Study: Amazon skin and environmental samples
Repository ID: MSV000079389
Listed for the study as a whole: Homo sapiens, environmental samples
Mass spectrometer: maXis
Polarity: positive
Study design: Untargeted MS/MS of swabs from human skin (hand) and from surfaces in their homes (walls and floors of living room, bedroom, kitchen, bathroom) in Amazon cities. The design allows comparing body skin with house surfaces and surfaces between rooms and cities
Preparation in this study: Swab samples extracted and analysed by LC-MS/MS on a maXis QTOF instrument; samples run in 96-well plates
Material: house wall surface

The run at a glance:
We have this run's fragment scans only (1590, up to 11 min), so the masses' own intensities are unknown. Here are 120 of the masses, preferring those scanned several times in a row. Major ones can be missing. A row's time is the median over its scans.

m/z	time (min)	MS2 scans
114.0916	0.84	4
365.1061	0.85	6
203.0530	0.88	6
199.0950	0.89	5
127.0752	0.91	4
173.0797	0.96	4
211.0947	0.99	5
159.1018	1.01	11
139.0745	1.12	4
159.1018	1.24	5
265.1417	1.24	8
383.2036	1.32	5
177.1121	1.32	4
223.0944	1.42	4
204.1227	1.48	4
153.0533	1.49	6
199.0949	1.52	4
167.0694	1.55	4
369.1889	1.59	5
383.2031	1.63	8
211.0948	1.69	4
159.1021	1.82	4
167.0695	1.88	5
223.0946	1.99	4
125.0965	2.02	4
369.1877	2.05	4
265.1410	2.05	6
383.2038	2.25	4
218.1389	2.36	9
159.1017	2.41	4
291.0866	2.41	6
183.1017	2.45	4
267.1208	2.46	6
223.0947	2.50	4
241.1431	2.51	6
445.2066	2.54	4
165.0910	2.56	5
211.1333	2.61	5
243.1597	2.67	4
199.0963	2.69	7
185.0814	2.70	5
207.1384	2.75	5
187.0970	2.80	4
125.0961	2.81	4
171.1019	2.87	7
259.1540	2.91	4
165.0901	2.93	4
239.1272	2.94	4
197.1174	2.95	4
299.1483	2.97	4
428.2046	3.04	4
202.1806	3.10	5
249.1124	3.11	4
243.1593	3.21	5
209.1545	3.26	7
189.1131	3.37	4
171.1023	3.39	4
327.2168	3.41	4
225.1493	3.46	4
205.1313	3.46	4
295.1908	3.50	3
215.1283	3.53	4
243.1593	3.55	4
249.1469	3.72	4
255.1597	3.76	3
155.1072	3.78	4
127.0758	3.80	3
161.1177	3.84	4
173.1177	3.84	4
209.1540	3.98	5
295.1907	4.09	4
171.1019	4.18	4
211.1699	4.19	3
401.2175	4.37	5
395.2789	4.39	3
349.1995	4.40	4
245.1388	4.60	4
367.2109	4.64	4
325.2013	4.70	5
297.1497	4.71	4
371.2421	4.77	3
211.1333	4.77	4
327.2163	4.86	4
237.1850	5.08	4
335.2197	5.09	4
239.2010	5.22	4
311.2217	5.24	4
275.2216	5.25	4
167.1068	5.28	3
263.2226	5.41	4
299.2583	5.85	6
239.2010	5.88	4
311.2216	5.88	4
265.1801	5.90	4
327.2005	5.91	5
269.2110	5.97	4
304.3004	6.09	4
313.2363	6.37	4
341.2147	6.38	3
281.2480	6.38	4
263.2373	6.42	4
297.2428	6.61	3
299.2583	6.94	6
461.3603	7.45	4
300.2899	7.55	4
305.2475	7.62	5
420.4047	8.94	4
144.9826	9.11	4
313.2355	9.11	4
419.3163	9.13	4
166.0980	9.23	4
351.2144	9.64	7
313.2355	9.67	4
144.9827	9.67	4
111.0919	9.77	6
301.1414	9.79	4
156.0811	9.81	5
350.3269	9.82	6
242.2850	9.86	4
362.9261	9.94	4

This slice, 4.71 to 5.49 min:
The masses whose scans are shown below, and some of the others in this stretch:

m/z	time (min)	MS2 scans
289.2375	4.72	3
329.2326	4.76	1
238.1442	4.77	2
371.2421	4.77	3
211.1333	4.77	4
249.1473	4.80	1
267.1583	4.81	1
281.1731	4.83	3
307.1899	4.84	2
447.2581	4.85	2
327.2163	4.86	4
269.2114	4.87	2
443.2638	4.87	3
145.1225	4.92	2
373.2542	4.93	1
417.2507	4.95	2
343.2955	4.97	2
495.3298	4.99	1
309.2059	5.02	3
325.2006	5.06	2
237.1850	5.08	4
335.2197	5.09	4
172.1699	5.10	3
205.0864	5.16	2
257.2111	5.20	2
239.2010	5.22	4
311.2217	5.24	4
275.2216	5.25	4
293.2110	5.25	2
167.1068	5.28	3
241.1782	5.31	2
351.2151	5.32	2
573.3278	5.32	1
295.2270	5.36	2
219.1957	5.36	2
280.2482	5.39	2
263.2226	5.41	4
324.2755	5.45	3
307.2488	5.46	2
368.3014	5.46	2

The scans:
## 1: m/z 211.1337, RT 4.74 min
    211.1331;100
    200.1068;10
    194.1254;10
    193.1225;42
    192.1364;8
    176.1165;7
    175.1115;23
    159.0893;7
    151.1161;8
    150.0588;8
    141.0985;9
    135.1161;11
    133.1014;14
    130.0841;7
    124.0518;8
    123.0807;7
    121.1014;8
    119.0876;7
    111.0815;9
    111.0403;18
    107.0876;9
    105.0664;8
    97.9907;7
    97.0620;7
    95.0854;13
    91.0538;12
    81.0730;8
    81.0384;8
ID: Ion formula C12H19O3+; adduct and structure open.

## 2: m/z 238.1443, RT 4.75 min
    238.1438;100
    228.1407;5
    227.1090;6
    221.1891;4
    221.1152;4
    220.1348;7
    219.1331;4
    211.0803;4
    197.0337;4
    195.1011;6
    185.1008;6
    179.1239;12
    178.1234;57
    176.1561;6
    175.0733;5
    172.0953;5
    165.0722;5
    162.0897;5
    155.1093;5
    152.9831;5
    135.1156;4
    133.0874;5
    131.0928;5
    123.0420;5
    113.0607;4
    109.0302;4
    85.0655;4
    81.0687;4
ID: Ion C13H20NO3+, likely [M+H]+ of C13H19NO3; structure open. This scan alone may not settle the call.
Peak formulas, by exact mass: 238.1438 = precursor | 195.1011 = C11H15O3+ loss of C2H5N | 178.1234 = C11H16NO+ loss of C2H4O2 | 113.0607 = C6H9O2+ | 85.0655 = C5H9O+

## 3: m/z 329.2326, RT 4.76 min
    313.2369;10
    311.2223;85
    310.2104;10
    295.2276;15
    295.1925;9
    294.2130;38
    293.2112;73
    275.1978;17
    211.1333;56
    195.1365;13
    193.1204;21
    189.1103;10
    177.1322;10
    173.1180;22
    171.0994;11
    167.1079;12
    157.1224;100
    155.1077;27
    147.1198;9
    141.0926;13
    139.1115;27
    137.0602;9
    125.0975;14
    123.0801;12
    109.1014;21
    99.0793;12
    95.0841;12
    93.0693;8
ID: Ion C18H33O5+, likely [M+H]+ of C18H32O5; structure open.
Peak formulas, by exact mass: 311.2223 = C18H31O4+ loss of H2O | 293.2112 = C18H29O3+ loss of 2 H2O | 211.1333 = C12H19O3+ | 173.1180 = C9H17O3+ | 157.1224 = C9H17O2+ | 155.1077 = C9H15O2+ | 139.1115 = C9H15O+ | 137.0602 = C8H9O2+ | 123.0801 = C8H11O+ | 109.1014 = C8H13+ | 93.0693 = C7H9+

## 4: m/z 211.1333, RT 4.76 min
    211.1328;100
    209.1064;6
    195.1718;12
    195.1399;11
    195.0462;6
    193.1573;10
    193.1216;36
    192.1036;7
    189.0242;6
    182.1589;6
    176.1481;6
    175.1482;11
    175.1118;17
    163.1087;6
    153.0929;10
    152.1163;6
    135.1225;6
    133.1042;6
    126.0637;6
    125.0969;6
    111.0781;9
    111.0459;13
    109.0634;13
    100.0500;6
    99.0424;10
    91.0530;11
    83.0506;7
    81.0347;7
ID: Ion formula C12H19O3+; adduct and structure open. This scan alone may not settle the call.

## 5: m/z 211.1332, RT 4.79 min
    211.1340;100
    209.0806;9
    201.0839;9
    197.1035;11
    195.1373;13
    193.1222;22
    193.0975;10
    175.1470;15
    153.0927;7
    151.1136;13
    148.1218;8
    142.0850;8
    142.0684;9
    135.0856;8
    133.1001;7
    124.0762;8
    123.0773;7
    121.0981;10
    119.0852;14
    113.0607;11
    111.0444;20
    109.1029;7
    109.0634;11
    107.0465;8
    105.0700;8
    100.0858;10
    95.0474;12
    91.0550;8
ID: Ion formula C12H19O3+; adduct and structure open.

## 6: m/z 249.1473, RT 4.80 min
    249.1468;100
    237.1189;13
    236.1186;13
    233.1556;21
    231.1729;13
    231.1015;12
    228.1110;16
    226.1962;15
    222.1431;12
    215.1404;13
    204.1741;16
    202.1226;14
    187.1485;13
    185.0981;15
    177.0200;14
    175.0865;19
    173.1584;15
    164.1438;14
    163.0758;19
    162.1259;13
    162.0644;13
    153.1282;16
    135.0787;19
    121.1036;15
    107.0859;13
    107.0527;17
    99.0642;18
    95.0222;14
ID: Ion formula probably C13H22NaO3+. This scan alone may not settle the call. Some main peaks are unassigned, so the spectrum may be mixed.

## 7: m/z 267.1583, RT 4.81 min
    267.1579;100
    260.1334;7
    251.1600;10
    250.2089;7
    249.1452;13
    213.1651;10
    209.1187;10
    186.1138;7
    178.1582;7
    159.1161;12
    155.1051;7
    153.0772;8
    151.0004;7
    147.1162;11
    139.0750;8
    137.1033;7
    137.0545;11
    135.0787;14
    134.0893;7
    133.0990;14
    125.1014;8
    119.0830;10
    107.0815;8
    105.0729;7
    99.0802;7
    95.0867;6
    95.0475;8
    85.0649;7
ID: Ion formula probably C13H24NaO4+. This scan alone may not settle the call.

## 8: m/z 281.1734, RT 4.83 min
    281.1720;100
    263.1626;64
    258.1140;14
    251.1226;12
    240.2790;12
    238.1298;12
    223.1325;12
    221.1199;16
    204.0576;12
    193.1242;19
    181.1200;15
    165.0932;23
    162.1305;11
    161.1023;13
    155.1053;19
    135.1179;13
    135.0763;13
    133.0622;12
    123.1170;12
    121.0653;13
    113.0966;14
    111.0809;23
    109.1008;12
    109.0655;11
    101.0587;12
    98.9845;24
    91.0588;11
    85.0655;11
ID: Neutral losses: H2O to 263.1626. Low-mass fragments fit 123.1170 C9H15+, 121.0653 C8H9O+, 113.0966 C7H13O+, 111.0809 C7H11O+, 109.1008 C8H13+, 85.0655 C5H9O+.

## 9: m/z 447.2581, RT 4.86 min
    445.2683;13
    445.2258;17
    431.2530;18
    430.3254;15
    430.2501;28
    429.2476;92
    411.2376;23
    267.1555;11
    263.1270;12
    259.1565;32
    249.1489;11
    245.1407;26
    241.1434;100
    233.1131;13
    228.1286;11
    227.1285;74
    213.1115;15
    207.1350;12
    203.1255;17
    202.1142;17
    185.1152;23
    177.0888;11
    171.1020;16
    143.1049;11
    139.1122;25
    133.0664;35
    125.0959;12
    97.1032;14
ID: Ion formula probably C22H39O9+. This scan alone may not settle the call.

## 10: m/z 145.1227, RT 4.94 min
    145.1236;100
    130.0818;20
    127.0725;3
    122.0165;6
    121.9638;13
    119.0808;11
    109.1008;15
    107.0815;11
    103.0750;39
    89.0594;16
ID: Ion C8H17O2+, likely [M+H]+ of C8H16O2; structure open.
Peak formulas, by exact mass: 145.1236 = precursor | 109.1008 = C8H13+ loss of 2 H2O | 103.0750 = C5H11O2+ loss of C3H6
Structure candidates for C8H16O2 [M+H]+, most likely first: octanoate, CCCCCCCC(=O)O, p=39% | Methyl heptanoate, CCCCCCC(=O)OC, p=14% | Methyl 5-methylhexanoate, COC(=O)CCCC(C)C, p=8% | none of these, p=39%

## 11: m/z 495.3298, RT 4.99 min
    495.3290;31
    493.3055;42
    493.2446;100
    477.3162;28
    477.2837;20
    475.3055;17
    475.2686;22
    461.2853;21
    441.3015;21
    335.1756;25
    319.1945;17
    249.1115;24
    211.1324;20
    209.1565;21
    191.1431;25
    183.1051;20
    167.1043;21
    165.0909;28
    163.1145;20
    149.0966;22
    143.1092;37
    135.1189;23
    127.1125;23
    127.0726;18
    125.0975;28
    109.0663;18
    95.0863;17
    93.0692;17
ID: Low-mass fragments fit 149.0966 C10H13O+, 127.1125 C8H15O+, 95.0863 C7H11+, 93.0692 C7H9+.

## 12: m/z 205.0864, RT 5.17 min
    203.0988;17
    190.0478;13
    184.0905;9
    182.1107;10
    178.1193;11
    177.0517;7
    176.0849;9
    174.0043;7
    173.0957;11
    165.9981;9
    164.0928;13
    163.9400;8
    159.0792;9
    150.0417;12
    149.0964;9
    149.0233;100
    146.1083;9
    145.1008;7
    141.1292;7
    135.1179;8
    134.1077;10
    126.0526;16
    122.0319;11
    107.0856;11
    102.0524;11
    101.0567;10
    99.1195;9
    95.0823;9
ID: Ion formula probably C12H13O3+.

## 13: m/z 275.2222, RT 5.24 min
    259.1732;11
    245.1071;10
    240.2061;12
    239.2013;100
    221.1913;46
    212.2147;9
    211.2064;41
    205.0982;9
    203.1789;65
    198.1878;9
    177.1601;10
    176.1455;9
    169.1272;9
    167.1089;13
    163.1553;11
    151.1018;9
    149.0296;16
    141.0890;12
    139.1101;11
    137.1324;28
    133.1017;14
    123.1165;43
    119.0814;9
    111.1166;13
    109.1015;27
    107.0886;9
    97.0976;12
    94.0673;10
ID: Ion formula C15H31O4+; adduct and structure open.
Peak formulas, by exact mass: 239.2013 = C15H27O2+ loss of 2 H2O | 221.1913 = C15H25O+ loss of 3 H2O | 211.2064 = C14H27O+ loss of CH2O2 + H2O | 203.1789 = C15H23+ | 137.1324 = C10H17+ | 133.1017 = C10H13+ | 123.1165 = C9H15+ | 111.1166 = C8H15+ | 109.1015 = C8H13+
Structure candidates for C15H30O4 [M+H]+, most likely first: Turpetholic acid A, CCCC(O)CCCCCCCCC(O)CC(=O)O, p=13% | Cyclonerodiol B, CC1C(C(C)(O)CCC(O)C(C)(C)O)CCC1(C)O, p=9% | 3,15-dihydroxypentadecanoic acid, O=C(O)CC(O)CCCCCCCCCCCCO, p=5% | none of these, p=73%

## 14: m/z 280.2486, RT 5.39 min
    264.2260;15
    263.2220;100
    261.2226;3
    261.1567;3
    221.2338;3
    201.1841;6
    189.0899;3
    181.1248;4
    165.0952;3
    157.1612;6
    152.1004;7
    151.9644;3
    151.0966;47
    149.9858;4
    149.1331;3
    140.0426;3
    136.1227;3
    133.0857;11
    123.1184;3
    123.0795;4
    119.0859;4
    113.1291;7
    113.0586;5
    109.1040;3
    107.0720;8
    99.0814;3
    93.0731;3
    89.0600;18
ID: Ion C14H34NO4+, likely [M+NH4]+ of C14H30O4; structure open. Likely class: Organooxygen compounds.
Peak formulas, by exact mass: 263.2220 = C14H31O4+ loss of NH3 | 201.1841 = C12H25O2+ | 151.0966 = C6H15O4+ | 123.0795 = C8H11O+ | 119.0859 = C9H11+
Structure candidates for C14H30O4 [M+NH4]+, most likely first: 2-[2-(2-octoxyethoxy)ethoxy]ethanol, CCCCCCCCOCCOCCOCCO, p=18% | 2-[2-[2-(6-methylheptoxy)ethoxy]ethoxy]ethanol, CC(C)CCCCCOCCOCCOCCO, p=5% | 2-[2-[2-(5-methylheptoxy)ethoxy]ethoxy]ethanol, CCC(C)CCCCOCCOCCOCCO, p=4% | none of these, p=73%

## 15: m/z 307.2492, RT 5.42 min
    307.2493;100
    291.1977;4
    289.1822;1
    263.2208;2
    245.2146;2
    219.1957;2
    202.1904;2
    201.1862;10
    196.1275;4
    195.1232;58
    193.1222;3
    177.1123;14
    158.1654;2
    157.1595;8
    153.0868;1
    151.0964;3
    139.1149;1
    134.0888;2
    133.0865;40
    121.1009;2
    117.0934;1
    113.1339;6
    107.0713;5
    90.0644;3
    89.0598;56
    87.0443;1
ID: Ion formula C16H35O5+; adduct and structure open. Likely class: Organooxygen compounds.
Peak formulas, by exact mass: 307.2493 = precursor | 201.1862 = C12H25O2+ | 195.1232 = C8H19O5+ | 177.1123 = C8H17O4+ | 157.1595 = C10H21O+ | 151.0964 = C6H15O4+ | 133.0865 = C6H13O3+ | 107.0713 = C4H11O3+ | 89.0598 = C4H9O2+

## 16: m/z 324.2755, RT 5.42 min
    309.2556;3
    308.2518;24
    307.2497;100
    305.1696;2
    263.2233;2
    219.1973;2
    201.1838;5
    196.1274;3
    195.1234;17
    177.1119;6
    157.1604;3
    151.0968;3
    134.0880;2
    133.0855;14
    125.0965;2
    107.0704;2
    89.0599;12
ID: Ion C16H38NO5+, likely [M+NH4]+ of C16H34O5; structure open.
Peak formulas, by exact mass: 307.2497 = C16H35O5+ loss of NH3 | 195.1234 = C8H19O5+ | 177.1119 = C8H17O4+ | 133.0855 = C6H13O3+ | 89.0599 = C4H9O2+
Structure candidates for C16H34O5 [M+NH4]+, most likely first: CCCCCCCCOCCOCCOCCOCCO, p=47% | 2-[2-[2-[2-(6-methylheptoxy)ethoxy]ethoxy]ethoxy]ethanol, CC(C)CCCCCOCCOCCOCCOCCO, p=11% | 2-[2-[2-[2-(5-methylheptoxy)ethoxy]ethoxy]ethoxy]ethanol, CCC(C)CCCCOCCOCCOCCOCCO, p=9% | 2-[2-[2-[2-(3-methylheptoxy)ethoxy]ethoxy]ethoxy]ethanol, CCCCC(C)CCOCCOCCOCCOCCO, p=6% | none of these, p=27%

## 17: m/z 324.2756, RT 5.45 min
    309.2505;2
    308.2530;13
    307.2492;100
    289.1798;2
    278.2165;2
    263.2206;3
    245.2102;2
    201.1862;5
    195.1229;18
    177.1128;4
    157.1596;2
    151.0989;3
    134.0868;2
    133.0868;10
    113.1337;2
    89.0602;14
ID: Ion C16H38NO5+, likely [M+NH4]+ of C16H34O5; structure open.
Peak formulas, by exact mass: 307.2492 = C16H35O5+ loss of NH3 | 195.1229 = C8H19O5+ | 133.0868 = C6H13O3+ | 89.0602 = C4H9O2+
Structure candidates for C16H34O5 [M+NH4]+, most likely first: CCCCCCCCOCCOCCOCCOCCO, p=47% | 2-[2-[2-[2-(6-methylheptoxy)ethoxy]ethoxy]ethoxy]ethanol, CC(C)CCCCCOCCOCCOCCOCCO, p=11% | 2-[2-[2-[2-(5-methylheptoxy)ethoxy]ethoxy]ethoxy]ethanol, CCC(C)CCCCOCCOCCOCCOCCO, p=9% | 2-[2-[2-[2-(3-methylheptoxy)ethoxy]ethoxy]ethoxy]ethanol, CCCCC(C)CCOCCOCCOCCOCCO, p=6% | none of these, p=27%

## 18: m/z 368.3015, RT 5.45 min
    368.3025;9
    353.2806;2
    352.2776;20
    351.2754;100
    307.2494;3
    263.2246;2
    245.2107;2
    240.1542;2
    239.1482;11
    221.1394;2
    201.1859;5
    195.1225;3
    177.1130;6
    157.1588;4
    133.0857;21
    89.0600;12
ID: Ion C18H42NO6+, likely [M+NH4]+ of C18H38O6; structure open. Likely class: Organooxygen compounds.
Peak formulas, by exact mass: 368.3025 = precursor | 351.2754 = C18H39O6+ loss of NH3 | 239.1482 = C10H23O6+ | 201.1859 = C12H25O2+ | 177.1130 = C8H17O4+ | 157.1588 = C10H21O+ | 133.0857 = C6H13O3+ | 89.0600 = C4H9O2+
Structure candidates for C18H38O6 [M+NH4]+, most likely first: 3,6,9,12,15-Pentaoxatricosan-1-ol, CCCCCCCCOCCOCCOCCOCCOCCO, p=27% | CCC(C)CCCCOCCOCCOCCOCCOCCO, p=8% | CC(C)CCCCCOCCOCCOCCOCCOCCO, p=5% | CCCCC(C)CCOCCOCCOCCOCCOCCO, p=4% | none of these, p=56%

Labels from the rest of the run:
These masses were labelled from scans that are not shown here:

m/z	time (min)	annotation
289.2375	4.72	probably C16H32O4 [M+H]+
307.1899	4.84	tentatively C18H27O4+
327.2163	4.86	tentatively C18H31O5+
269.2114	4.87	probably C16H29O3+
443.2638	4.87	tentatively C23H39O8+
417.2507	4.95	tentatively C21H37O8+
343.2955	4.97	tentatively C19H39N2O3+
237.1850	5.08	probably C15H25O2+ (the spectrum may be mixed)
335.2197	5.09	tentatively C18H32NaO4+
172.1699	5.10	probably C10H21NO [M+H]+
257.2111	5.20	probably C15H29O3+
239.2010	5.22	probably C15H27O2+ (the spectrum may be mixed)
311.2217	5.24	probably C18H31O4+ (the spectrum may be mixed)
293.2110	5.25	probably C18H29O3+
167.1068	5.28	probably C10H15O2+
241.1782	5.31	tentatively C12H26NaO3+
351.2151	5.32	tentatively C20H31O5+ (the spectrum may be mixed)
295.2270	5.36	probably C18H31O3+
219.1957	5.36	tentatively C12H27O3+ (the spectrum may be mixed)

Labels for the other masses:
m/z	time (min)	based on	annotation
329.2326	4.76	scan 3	probably C18H32O5 [M+H]+
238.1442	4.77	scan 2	probably C13H19NO3 [M+H]+
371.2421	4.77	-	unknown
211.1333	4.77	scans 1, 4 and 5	probably C12H19O3+
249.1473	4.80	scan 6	tentatively C13H22NaO3+ (the spectrum may be mixed)
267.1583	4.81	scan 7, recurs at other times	tentatively C13H24NaO4+ (perhaps background, or a peak's tail)
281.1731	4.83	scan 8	unknown
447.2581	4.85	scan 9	tentatively C22H39O9+
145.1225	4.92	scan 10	probably C8H16O2 [M+H]+
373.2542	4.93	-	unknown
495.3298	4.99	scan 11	unknown
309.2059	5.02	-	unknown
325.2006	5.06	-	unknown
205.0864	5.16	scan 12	tentatively C12H13O3+
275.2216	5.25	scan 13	C15H31O4+
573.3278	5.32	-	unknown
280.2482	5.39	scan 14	probably C14H30O4 [M+NH4]+, in a PEG-type series, so probably a contaminant
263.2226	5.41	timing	probably [M+H]+ of the molecule that gives 280.2482 (C14H30O4), in a PEG-type series, so probably a contaminant
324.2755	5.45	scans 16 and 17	probably C16H34O5 [M+NH4]+, in a PEG-type series, so probably a contaminant
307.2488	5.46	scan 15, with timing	probably [M+H]+ of the molecule that gives 324.2755 (C16H34O5), in a PEG-type series, so probably a contaminant
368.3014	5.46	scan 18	probably C18H38O6 [M+NH4]+, in a PEG-type series, so probably a contaminant

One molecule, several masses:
- At 5.39 min, 2 masses probably come from one molecule, C14H30O4, in a PEG-type series, so probably a contaminant: 280.2482 [M+NH4]+ and 263.2226 [M+H]+.
- At 5.45 min, 2 masses probably come from one molecule, C16H34O5, in a PEG-type series, so probably a contaminant: 324.2755 [M+NH4]+ and 307.2488 [M+H]+.